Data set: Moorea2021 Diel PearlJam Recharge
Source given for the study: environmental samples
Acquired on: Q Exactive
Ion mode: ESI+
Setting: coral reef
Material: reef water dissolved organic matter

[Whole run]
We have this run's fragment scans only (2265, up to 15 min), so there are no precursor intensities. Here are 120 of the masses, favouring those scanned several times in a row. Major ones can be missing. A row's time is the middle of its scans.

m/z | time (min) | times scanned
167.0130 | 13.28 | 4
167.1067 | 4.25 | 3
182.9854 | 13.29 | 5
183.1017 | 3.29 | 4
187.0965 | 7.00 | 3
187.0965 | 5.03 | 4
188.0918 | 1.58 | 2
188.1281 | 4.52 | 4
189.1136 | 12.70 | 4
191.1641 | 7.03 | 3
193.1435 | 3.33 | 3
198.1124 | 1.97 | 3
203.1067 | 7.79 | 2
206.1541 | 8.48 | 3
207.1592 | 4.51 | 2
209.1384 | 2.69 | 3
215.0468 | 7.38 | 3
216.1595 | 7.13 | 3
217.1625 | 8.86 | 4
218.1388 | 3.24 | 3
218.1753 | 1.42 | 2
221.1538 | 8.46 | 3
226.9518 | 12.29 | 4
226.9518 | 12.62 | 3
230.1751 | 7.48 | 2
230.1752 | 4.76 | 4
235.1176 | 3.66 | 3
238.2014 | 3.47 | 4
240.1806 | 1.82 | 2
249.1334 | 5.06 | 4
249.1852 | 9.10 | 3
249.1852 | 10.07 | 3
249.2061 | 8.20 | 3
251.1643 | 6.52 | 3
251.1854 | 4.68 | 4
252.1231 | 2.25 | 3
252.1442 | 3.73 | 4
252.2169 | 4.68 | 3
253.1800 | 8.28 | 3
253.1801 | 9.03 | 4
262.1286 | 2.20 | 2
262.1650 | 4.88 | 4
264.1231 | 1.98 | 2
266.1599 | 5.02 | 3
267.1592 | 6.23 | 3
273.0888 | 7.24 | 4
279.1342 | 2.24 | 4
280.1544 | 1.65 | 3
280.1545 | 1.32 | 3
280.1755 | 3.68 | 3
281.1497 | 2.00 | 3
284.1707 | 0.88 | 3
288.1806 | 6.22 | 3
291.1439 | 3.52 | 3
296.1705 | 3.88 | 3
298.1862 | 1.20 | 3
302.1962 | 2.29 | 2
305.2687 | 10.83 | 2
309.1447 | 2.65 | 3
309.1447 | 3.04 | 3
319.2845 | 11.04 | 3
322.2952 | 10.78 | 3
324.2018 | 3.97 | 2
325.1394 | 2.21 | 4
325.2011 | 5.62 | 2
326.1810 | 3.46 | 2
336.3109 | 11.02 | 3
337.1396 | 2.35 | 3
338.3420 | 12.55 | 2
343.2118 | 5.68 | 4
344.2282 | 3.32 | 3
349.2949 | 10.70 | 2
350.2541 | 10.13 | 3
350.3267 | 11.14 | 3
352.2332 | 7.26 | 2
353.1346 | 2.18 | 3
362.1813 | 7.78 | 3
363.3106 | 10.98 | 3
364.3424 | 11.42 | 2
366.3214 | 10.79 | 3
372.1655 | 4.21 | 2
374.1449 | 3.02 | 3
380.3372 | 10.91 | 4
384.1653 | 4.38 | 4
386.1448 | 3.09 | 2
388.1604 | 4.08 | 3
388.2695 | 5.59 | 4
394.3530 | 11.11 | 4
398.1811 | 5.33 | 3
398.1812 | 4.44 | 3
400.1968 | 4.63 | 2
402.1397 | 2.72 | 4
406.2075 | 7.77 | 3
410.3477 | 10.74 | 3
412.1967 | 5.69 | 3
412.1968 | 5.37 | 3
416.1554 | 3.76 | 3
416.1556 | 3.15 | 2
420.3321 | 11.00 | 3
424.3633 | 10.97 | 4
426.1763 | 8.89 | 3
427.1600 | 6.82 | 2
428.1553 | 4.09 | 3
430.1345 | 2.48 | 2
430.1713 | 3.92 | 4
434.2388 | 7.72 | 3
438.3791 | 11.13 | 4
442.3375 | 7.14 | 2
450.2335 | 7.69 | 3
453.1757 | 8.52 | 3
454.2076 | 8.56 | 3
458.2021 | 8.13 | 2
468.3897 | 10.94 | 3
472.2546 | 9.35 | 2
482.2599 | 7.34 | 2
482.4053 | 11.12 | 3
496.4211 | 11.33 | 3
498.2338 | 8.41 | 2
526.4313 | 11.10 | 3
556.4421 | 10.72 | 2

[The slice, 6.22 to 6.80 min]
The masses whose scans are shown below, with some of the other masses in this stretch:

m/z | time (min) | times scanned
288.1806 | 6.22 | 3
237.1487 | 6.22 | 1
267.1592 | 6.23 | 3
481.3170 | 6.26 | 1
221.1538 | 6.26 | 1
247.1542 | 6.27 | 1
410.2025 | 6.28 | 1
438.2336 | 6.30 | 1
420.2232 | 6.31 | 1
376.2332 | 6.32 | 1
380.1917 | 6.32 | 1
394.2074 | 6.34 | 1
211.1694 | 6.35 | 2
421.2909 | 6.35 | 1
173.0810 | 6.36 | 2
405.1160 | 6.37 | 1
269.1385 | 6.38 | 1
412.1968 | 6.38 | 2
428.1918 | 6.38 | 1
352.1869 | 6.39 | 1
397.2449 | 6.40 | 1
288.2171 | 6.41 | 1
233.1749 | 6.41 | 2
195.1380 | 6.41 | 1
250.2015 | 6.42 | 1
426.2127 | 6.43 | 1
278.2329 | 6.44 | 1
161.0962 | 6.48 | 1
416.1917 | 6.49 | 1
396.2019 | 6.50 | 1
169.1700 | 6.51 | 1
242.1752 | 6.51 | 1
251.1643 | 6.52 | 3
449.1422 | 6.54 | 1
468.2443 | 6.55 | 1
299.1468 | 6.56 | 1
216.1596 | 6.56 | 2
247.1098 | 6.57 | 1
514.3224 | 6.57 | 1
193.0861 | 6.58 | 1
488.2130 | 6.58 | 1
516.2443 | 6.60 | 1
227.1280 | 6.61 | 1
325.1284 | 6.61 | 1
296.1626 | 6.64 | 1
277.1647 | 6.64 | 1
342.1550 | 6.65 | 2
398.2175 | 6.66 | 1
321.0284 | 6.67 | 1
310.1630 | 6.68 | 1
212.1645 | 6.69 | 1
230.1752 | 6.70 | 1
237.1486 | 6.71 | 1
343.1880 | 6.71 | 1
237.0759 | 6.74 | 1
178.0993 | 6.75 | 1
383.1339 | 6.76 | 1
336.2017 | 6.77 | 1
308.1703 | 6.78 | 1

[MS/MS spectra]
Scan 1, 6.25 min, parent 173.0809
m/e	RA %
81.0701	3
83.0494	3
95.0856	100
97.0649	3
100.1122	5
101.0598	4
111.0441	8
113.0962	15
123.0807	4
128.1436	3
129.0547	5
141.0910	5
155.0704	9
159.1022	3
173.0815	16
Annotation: The ion is C8H13O4+. Possibly formed in the source. Estimated probability 1.00.
Peaks: 95.0856 C7H11+ (CH2O4 lost); 111.0441 C6H7O2+ (C2H6O2 lost); 129.0547 C6H9O3+ (C2H4O lost); 155.0704 C8H11O3+ (H2O lost); 173.0815 C8H13O4+ (precursor)

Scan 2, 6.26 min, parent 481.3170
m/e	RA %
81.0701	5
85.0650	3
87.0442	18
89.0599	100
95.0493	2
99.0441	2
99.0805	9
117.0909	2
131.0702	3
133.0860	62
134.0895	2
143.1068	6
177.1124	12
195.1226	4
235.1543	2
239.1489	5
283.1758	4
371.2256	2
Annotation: Candidate ion formulas, none certain: C27H45O7+, score 0.65. If C27H45O7+: assigned product ions: 283.1758 C12H27O7+, 239.1489 C10H23O6+, 143.1068 C8H15O2+, 99.0805 C6H11O+, 87.0442 C4H7O2+, 81.0701 C6H9+. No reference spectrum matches.

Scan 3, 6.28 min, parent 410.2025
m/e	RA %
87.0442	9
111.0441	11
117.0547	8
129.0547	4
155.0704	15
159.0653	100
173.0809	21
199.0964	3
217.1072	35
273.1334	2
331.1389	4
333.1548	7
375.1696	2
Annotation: Ion C17H32NO10+, likely [M+NH4]+ of C17H28O10; structure open. Estimated probability 0.98.
Peaks: 87.0442 C4H7O2+; 111.0441 C6H7O2+; 117.0547 C5H9O3+; 155.0704 C8H11O3+; 159.0653 C7H11O4+; 173.0809 C8H13O4+; 217.1072 C10H17O5+; 331.1389 C15H23O8+; 333.1548 C15H25O8+ (C2H7NO2 lost)

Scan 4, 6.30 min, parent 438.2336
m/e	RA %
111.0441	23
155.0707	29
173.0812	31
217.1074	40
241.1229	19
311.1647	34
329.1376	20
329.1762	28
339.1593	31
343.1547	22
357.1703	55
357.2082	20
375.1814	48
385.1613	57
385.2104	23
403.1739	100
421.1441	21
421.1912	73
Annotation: Tentative composition C19H36NO10+. This ion alone may not settle the call. Much of the strong signal is not assigned to this ion.

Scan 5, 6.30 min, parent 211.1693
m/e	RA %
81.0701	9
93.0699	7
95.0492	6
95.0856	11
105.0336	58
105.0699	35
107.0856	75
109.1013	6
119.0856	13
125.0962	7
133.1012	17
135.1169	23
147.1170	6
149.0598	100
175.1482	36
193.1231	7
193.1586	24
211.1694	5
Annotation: Ion C13H23O2+, likely [M+H]+ of C13H22O2; structure open. Estimated probability 0.92.
Peaks: 81.0701 C6H9+; 93.0699 C7H9+; 95.0492 C6H7O+; 95.0856 C7H11+; 105.0699 C8H9+; 107.0856 C8H11+; 109.1013 C8H13+; 125.0962 C8H13O+ (C5H10O lost); 133.1012 C10H13+; 135.1169 C10H15+ (C3H8O2 lost); 147.1170 C11H15+; 175.1482 C13H19+ (2 H2O lost); 193.1586 C13H21O+ (H2O lost); 211.1694 C13H23O2+ (precursor)

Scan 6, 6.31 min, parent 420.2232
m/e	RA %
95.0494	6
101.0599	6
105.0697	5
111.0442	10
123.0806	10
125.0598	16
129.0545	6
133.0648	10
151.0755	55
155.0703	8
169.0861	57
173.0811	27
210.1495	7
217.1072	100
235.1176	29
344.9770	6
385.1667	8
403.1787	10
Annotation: Ion C19H34NO9+, likely [M+NH4]+ of C19H30O9; structure open. Estimated probability 0.98.
Peaks: 95.0494 C6H7O+; 101.0599 C5H9O2+; 105.0697 C8H9+; 111.0442 C6H7O2+; 123.0806 C8H11O+; 125.0598 C7H9O2+; 129.0545 C6H9O3+; 133.0648 C9H9O+; 151.0755 C9H11O2+; 155.0703 C8H11O3+; 169.0861 C9H13O3+; 173.0811 C8H13O4+; 210.1495 C12H20NO2+; 217.1072 C10H17O5+; 235.1176 C10H19O6+

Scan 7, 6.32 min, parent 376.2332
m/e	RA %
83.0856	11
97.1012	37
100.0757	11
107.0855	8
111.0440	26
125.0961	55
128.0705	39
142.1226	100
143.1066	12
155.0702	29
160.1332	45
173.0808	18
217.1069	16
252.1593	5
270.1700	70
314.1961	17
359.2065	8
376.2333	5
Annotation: The ion is C18H34NO7+. Estimated probability 0.99.
Peaks: 83.0856 C6H11+; 97.1012 C7H13+; 100.0757 C5H10NO+; 107.0855 C8H11+; 111.0440 C6H7O2+; 125.0961 C8H13O+; 128.0705 C6H10NO2+; 142.1226 C8H16NO+; 143.1066 C8H15O2+; 155.0702 C8H11O3+; 160.1332 C8H18NO2+; 173.0808 C8H13O4+; 217.1069 C10H17O5+; 270.1700 C14H24NO4+; 314.1961 C16H28NO5+ (C2H6O2 lost); 359.2065 C18H31O7+ (NH3 lost); 376.2333 C18H34NO7+ (precursor)

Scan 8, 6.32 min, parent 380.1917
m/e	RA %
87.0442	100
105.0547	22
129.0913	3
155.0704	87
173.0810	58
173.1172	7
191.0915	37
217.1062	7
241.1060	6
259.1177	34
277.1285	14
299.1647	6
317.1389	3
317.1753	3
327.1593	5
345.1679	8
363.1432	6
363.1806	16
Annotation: Likely CC(O)CC(=O)OC(C)CC(=O)OC(C)CC(=O)OC(C)CC(=O)O (C16H26O9, [M+NH4]+). Estimated probability 0.70. Likely class: Carboxylic acids and derivatives.
Candidates for C16H26O9 [M+NH4]+, with the chance of each: CC(O)CC(=O)OC(C)CC(=O)OC(C)CC(=O)OC(C)CC(=O)O: 0.70; not listed: 0.30
Peaks: 87.0442 C4H7O2+; 105.0547 C4H9O3+; 155.0704 C8H11O3+; 173.0810 C8H13O4+; 173.1172 C9H17O3+; 191.0915 C8H15O5+; 259.1177 C12H19O6+; 277.1285 C12H21O7+

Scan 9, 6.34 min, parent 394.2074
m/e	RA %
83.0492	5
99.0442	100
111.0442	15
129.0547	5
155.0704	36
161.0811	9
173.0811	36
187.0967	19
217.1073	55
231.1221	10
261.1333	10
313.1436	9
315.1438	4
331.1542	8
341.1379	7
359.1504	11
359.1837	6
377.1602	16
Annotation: Ion C17H32NO9+, likely [M+NH4]+ of C17H28O9; structure open. Estimated probability 0.85.
Peaks: 83.0492 C5H7O+; 99.0442 C5H7O2+; 111.0442 C6H7O2+; 129.0547 C6H9O3+; 155.0704 C8H11O3+; 161.0811 C7H13O4+; 173.0811 C8H13O4+; 187.0967 C9H15O4+; 217.1073 C10H17O5+; 231.1221 C11H19O5+; 261.1333 C12H21O6+; 315.1438 C15H23O7+

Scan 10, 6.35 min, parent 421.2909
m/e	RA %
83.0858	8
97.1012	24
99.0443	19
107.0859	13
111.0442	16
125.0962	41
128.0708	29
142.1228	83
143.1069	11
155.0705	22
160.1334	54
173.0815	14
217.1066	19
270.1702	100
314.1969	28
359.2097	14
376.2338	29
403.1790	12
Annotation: Mass differences fit C2H7N to 376.2338. Low-mass fragments fit 173.0815 C8H13O4+, 160.1334 C8H18NO2+, 155.0705 C8H11O3+, 143.1069 C8H15O2+, 142.1228 C8H16NO+, 128.0708 C6H10NO2+, 125.0962 C8H13O+, 111.0442 C6H7O2+, 107.0859 C8H11+, 99.0443 C5H7O2+, 97.1012 C7H13+, 83.0858 C6H11+. Candidate ion formulas, none certain: C20H41N2O7+, score 0.18. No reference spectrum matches.

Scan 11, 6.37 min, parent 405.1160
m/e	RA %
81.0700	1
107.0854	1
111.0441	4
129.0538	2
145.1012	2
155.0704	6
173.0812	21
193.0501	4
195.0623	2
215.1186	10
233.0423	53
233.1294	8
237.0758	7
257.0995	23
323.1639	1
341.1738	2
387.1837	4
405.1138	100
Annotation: Ion C18H22NaO9+, likely [M+Na]+ of C18H22O9; structure open. Estimated probability 0.97.
Peaks: 111.0441 C6H7O2+; 155.0704 C8H11O3+; 173.0812 C8H13O4+; 193.0501 C10H9O4+; 233.0423 C10H10NaO5+; 237.0758 C12H13O5+; 257.0995 C10H18NaO6+; 405.1138 C18H22NaO9+ (precursor)

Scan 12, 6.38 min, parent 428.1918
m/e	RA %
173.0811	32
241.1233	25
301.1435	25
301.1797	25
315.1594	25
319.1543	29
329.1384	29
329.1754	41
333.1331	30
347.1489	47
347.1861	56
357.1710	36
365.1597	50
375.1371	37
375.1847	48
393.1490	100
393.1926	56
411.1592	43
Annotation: Ion C20H30NO9+, likely [M+NH4]+ of C20H26O9; structure open. Estimated probability 0.94.
Peaks: 173.0811 C8H13O4+; 301.1435 C18H21O4+; 301.1797 C19H25O3+; 315.1594 C19H23O4+; 319.1543 C18H23O5+; 329.1384 C19H21O5+; 333.1331 C18H21O6+; 347.1489 C19H23O6+; 365.1597 C19H25O7+ (CH5NO2 lost)

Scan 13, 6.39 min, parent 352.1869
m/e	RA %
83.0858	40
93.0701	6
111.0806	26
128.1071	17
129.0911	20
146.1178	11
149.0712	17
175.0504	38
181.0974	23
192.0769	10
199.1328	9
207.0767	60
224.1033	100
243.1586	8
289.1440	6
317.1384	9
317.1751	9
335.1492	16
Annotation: Ion C17H26N3O5+, likely [M+H]+ of C17H25N3O5; structure open. Estimated probability 0.97.
Peaks: 83.0858 C6H11+; 93.0701 C7H9+; 111.0806 C7H11O+; 128.1071 C7H14NO+; 129.0911 C7H13O2+; 146.1178 C7H16NO2+; 149.0712 C8H9N2O+; 175.0504 C9H7N2O2+; 181.0974 C9H13N2O2+; 192.0769 C9H10N3O2+; 199.1328 C11H19O3+; 207.0767 C10H11N2O3+; 224.1033 C10H14N3O3+; 243.1586 C13H23O4+

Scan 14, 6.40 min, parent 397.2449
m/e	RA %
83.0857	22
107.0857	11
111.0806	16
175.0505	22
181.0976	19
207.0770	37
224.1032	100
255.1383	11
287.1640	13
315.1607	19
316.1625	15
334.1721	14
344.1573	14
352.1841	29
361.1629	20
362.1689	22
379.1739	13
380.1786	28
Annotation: Ion C19H33N4O5+, likely [M+NH4]+ of C19H29N3O5; structure open. Estimated probability 0.88.
Peaks: 83.0857 C6H11+; 107.0857 C8H11+; 111.0806 C7H11O+; 175.0505 C9H7N2O2+; 181.0976 C9H13N2O2+; 207.0770 C10H11N2O3+; 224.1032 C10H14N3O3+; 255.1383 C17H19O2+

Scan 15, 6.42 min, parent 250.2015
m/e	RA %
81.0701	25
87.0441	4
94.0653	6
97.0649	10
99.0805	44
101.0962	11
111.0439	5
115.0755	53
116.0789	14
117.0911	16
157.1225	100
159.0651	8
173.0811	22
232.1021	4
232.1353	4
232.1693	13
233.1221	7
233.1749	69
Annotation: Ion C12H28NO4+, likely [M+NH4]+ of C12H24O4; structure open. Estimated probability 0.95.
Peaks: 81.0701 C6H9+; 87.0441 C4H7O2+; 97.0649 C6H9O+; 99.0805 C6H11O+; 101.0962 C6H13O+; 111.0439 C6H7O2+; 115.0755 C6H11O2+; 117.0911 C6H13O2+; 157.1225 C9H17O2+; 233.1749 C12H25O4+ (NH3 lost)

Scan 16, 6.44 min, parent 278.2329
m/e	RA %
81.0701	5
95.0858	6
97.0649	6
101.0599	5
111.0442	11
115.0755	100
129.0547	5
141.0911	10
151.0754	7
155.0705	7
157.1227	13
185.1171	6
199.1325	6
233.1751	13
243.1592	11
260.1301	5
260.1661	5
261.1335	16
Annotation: Ion C14H32NO4+, likely [M+NH4]+ of C14H28O4; structure open. Estimated probability 0.74.
Peaks: 81.0701 C6H9+; 95.0858 C7H11+; 97.0649 C6H9O+; 101.0599 C5H9O2+; 111.0442 C6H7O2+; 115.0755 C6H11O2+; 129.0547 C6H9O3+; 141.0911 C8H13O2+; 233.1751 C12H25O4+ (C2H7N lost)

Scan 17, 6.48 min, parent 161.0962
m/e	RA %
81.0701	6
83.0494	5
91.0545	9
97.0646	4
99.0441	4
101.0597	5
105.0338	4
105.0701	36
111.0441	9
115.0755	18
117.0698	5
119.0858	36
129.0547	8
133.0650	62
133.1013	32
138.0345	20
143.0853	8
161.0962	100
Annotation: The ion is C11H13O+. Estimated probability 0.99.
Peaks: 81.0701 C6H9+ (C5H4O lost); 83.0494 C5H7O+ (C6H6 lost); 91.0545 C7H7+ (C4H6O lost); 97.0646 C6H9O+ (C5H4 lost); 105.0338 C7H5O+ (C4H8 lost); 105.0701 C8H9+ (C3H4O lost); 117.0698 C9H9+ (C2H4O lost); 119.0858 C9H11+ (C2H2O lost); 133.0650 C9H9O+ (C2H4 lost); 133.1013 C10H13+ (CO lost); 143.0853 C11H11+ (H2O lost); 161.0962 C11H13O+ (precursor)

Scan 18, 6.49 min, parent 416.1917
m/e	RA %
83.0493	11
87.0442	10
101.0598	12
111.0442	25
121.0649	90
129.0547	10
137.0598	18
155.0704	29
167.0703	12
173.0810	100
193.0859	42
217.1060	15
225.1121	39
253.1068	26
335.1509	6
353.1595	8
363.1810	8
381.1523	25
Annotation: Tentative composition C19H30NO9+. Estimated probability 0.59.
Peaks: 83.0493 C5H7O+; 87.0442 C4H7O2+; 101.0598 C5H9O2+; 111.0442 C6H7O2+; 121.0649 C8H9O+; 129.0547 C6H9O3+; 137.0598 C8H9O2+; 155.0704 C8H11O3+; 167.0703 C9H11O3+; 173.0810 C8H13O4+; 193.0859 C11H13O3+; 225.1121 C12H17O4+; 253.1068 C13H17O5+; 353.1595 C18H25O7+ (CH5NO2 lost)

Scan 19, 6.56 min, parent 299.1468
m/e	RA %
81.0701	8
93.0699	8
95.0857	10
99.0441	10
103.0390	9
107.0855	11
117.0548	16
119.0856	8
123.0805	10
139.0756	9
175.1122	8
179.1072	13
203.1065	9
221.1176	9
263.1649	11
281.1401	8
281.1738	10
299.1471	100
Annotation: Ion C13H24NaO6+, likely [M+Na]+ of C13H24O6; structure open. This ion alone may not settle the call. Estimated probability 0.91.
Peaks: 81.0701 C6H9+; 93.0699 C7H9+; 95.0857 C7H11+; 99.0441 C5H7O2+; 103.0390 C4H7O3+; 107.0855 C8H11+; 117.0548 C5H9O3+; 119.0856 C9H11+; 123.0805 C8H11O+; 139.0756 C8H11O2+; 175.1122 C12H15O+; 179.1072 C11H15O2+; 203.1065 C13H15O2+; 221.1176 C13H17O3+; 299.1471 C13H24NaO6+ (precursor)

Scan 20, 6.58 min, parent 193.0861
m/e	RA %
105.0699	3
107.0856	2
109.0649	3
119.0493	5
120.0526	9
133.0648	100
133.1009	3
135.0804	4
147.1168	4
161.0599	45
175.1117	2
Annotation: The ion is C11H13O3+. Estimated probability 1.00.
Peaks: 119.0493 C8H7O+ (C3H6O2 lost); 133.0648 C9H9O+ (C2H4O2 lost); 135.0804 C9H11O+ (C2H2O2 lost); 161.0599 C10H9O2+ (CH4O lost)

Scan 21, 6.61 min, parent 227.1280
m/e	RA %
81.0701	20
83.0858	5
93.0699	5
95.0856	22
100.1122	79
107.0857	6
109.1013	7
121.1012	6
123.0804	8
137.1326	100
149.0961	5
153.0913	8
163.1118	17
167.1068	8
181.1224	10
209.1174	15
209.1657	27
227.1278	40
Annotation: Ion C12H19O4+, likely [M+H]+ of C12H18O4; structure open. Estimated probability 0.92.
Peaks: 81.0701 C6H9+; 83.0858 C6H11+; 93.0699 C7H9+; 95.0856 C7H11+; 107.0857 C8H11+; 109.1013 C8H13+; 121.1012 C9H13+; 123.0804 C8H11O+; 137.1326 C10H17+ (C2H2O4 lost); 149.0961 C10H13O+ (C2H6O3 lost); 153.0913 C9H13O2+ (C3H6O2 lost); 163.1118 C11H15O+ (CH2O2 + H2O lost); 167.1068 C10H15O2+ (C2H4O2 lost); 181.1224 C11H17O2+ (CH2O2 lost); 209.1174 C12H17O3+ (H2O lost); 227.1278 C12H19O4+ (precursor)

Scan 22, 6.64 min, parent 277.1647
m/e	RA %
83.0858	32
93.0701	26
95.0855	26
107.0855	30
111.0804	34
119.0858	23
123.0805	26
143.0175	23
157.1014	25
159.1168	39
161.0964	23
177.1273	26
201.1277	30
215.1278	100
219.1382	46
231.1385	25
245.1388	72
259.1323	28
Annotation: Appears at about the same time as scan 19, and the two masses fit one molecule, C13H24O6, as [M+Na]+ there and [M+H]+ here. That would make the ion C13H25O6+.
Candidates for C13H24O6 [M+H]+, with the chance of each: bis(2-hydroxyethyl) nonanedioate, O=C(CCCCCCCC(=O)OCCO)OCCO: 0.08; 9-[2-(2-hydroxyethoxy)ethoxy]-9-oxononanoic acid, O=C(O)CCCCCCCC(=O)OCCOCCO: 0.04; not listed: 0.88
Peaks: 83.0858 C6H11+; 93.0701 C7H9+; 95.0855 C7H11+; 107.0855 C8H11+; 111.0804 C7H11O+; 119.0858 C9H11+; 123.0805 C8H11O+; 157.1014 C12H13+; 159.1168 C12H15+; 161.0964 C11H13O+; 177.1273 C12H17O+; 215.1278 C11H19O4+ (C2H6O2 lost); 245.1388 C12H21O5+ (CH4O lost)

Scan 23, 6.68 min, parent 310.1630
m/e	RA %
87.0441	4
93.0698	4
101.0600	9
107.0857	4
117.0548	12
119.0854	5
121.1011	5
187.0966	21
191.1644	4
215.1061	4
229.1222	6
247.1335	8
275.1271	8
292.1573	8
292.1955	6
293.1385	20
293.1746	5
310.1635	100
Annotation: The ion is C14H25NNaO5+. This ion alone may not settle the call. Estimated probability 0.98.
Peaks: 87.0441 C4H7O2+; 93.0698 C7H9+; 101.0600 C5H9O2+; 107.0857 C8H11+; 117.0548 C5H9O3+; 119.0854 C9H11+; 121.1011 C9H13+; 187.0966 C9H15O4+; 191.1644 C10H23O3+; 215.1061 C14H15O2+; 310.1635 C14H25NNaO5+ (precursor)

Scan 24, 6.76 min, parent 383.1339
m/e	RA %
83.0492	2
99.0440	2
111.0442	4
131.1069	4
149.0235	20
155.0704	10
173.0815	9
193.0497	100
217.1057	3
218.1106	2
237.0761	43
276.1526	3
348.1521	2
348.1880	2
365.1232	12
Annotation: Ion C18H23O9+, likely [M+H]+ of C18H22O9; structure open. Estimated probability 0.86.
Peaks: 111.0442 C6H7O2+; 149.0235 C8H5O3+; 155.0704 C8H11O3+; 173.0815 C8H13O4+; 193.0497 C10H9O4+; 237.0761 C12H13O5+; 365.1232 C18H21O8+ (H2O lost)

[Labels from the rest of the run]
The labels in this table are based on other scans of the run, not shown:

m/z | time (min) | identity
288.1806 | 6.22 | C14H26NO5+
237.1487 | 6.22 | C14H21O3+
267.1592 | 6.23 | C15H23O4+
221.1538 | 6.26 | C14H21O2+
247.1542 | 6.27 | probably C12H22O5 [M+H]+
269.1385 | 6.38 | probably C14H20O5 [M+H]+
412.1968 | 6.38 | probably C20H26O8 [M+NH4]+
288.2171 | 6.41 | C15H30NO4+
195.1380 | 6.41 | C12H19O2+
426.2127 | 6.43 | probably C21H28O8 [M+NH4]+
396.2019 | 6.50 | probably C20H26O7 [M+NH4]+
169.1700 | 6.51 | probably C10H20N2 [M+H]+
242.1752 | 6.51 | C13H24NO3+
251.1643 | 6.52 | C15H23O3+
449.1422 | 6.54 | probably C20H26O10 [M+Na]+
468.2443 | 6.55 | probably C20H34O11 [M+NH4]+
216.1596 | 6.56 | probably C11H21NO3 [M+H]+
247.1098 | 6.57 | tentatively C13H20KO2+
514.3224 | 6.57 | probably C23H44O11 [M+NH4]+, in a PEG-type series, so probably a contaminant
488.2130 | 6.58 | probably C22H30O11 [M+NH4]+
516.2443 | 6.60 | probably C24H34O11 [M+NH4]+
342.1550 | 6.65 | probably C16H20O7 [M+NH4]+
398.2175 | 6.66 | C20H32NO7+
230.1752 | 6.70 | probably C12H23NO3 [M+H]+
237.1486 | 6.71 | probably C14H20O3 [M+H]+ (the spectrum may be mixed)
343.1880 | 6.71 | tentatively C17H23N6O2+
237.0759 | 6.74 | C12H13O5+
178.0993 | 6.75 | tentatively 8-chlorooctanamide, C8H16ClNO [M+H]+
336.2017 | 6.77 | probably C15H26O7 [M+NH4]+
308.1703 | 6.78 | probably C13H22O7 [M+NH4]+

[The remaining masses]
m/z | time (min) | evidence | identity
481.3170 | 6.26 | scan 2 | unknown
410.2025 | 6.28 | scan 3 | probably C17H28O10 [M+NH4]+
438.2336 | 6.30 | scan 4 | tentatively C19H36NO10+ (the spectrum may be mixed)
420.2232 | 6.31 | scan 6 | probably C19H30O9 [M+NH4]+
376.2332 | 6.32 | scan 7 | C18H34NO7+
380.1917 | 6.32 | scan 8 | likely CC(O)CC(=O)OC(C)CC(=O)OC(C)CC(=O)OC(C)CC(=O)O, C16H26O9 [M+NH4]+
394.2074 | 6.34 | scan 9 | probably C17H28O9 [M+NH4]+
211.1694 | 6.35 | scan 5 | probably C13H22O2 [M+H]+
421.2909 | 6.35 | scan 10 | unknown
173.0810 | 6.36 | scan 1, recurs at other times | C8H13O4+ (perhaps background, or a peak's tail)
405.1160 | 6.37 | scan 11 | probably C18H22O9 [M+Na]+
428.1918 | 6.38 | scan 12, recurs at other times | probably C20H26O9 [M+NH4]+ (perhaps background, or a peak's tail)
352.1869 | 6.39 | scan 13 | probably C17H25N3O5 [M+H]+
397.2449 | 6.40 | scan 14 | probably C19H29N3O5 [M+NH4]+
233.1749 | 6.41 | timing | probably [M+H]+ of the molecule that gives 250.2015 (C12H24O4)
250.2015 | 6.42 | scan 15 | probably C12H24O4 [M+NH4]+
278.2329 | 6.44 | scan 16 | probably C14H28O4 [M+NH4]+
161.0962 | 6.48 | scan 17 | C11H13O+
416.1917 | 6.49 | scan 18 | tentatively C19H30NO9+
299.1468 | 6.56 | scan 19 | probably C13H24O6 [M+Na]+
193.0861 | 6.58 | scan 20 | C11H13O3+
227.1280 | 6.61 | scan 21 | probably C12H18O4 [M+H]+
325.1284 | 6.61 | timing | probably [M+H]+ of the molecule that gives 342.1550 (C16H20O7)
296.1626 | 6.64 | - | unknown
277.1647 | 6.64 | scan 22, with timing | probably [M+H]+ of the molecule that gives 299.1468 (C13H24O6)
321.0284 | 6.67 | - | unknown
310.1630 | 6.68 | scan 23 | probably C14H25NNaO5+
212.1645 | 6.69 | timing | probably [M+H-H2O]+ of the molecule that gives 230.1752 (C12H23NO3)
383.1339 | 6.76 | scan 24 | probably C18H22O9 [M+H]+

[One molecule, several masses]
- At 6.42 min, 2 masses probably come from one molecule, C12H24O4: 250.2015 [M+NH4]+ and 233.1749 [M+H]+.
- At 6.56 min, 2 masses probably come from one molecule, C13H24O6: 299.1468 [M+Na]+ and 277.1647 [M+H]+.
- At 6.65 min, 2 masses probably come from one molecule, C16H20O7: 342.1550 [M+NH4]+ and 325.1284 [M+H]+.
- At 6.70 min, 2 masses probably come from one molecule, C12H23NO3: 230.1752 [M+H]+ and 212.1645 [M+H-H2O]+.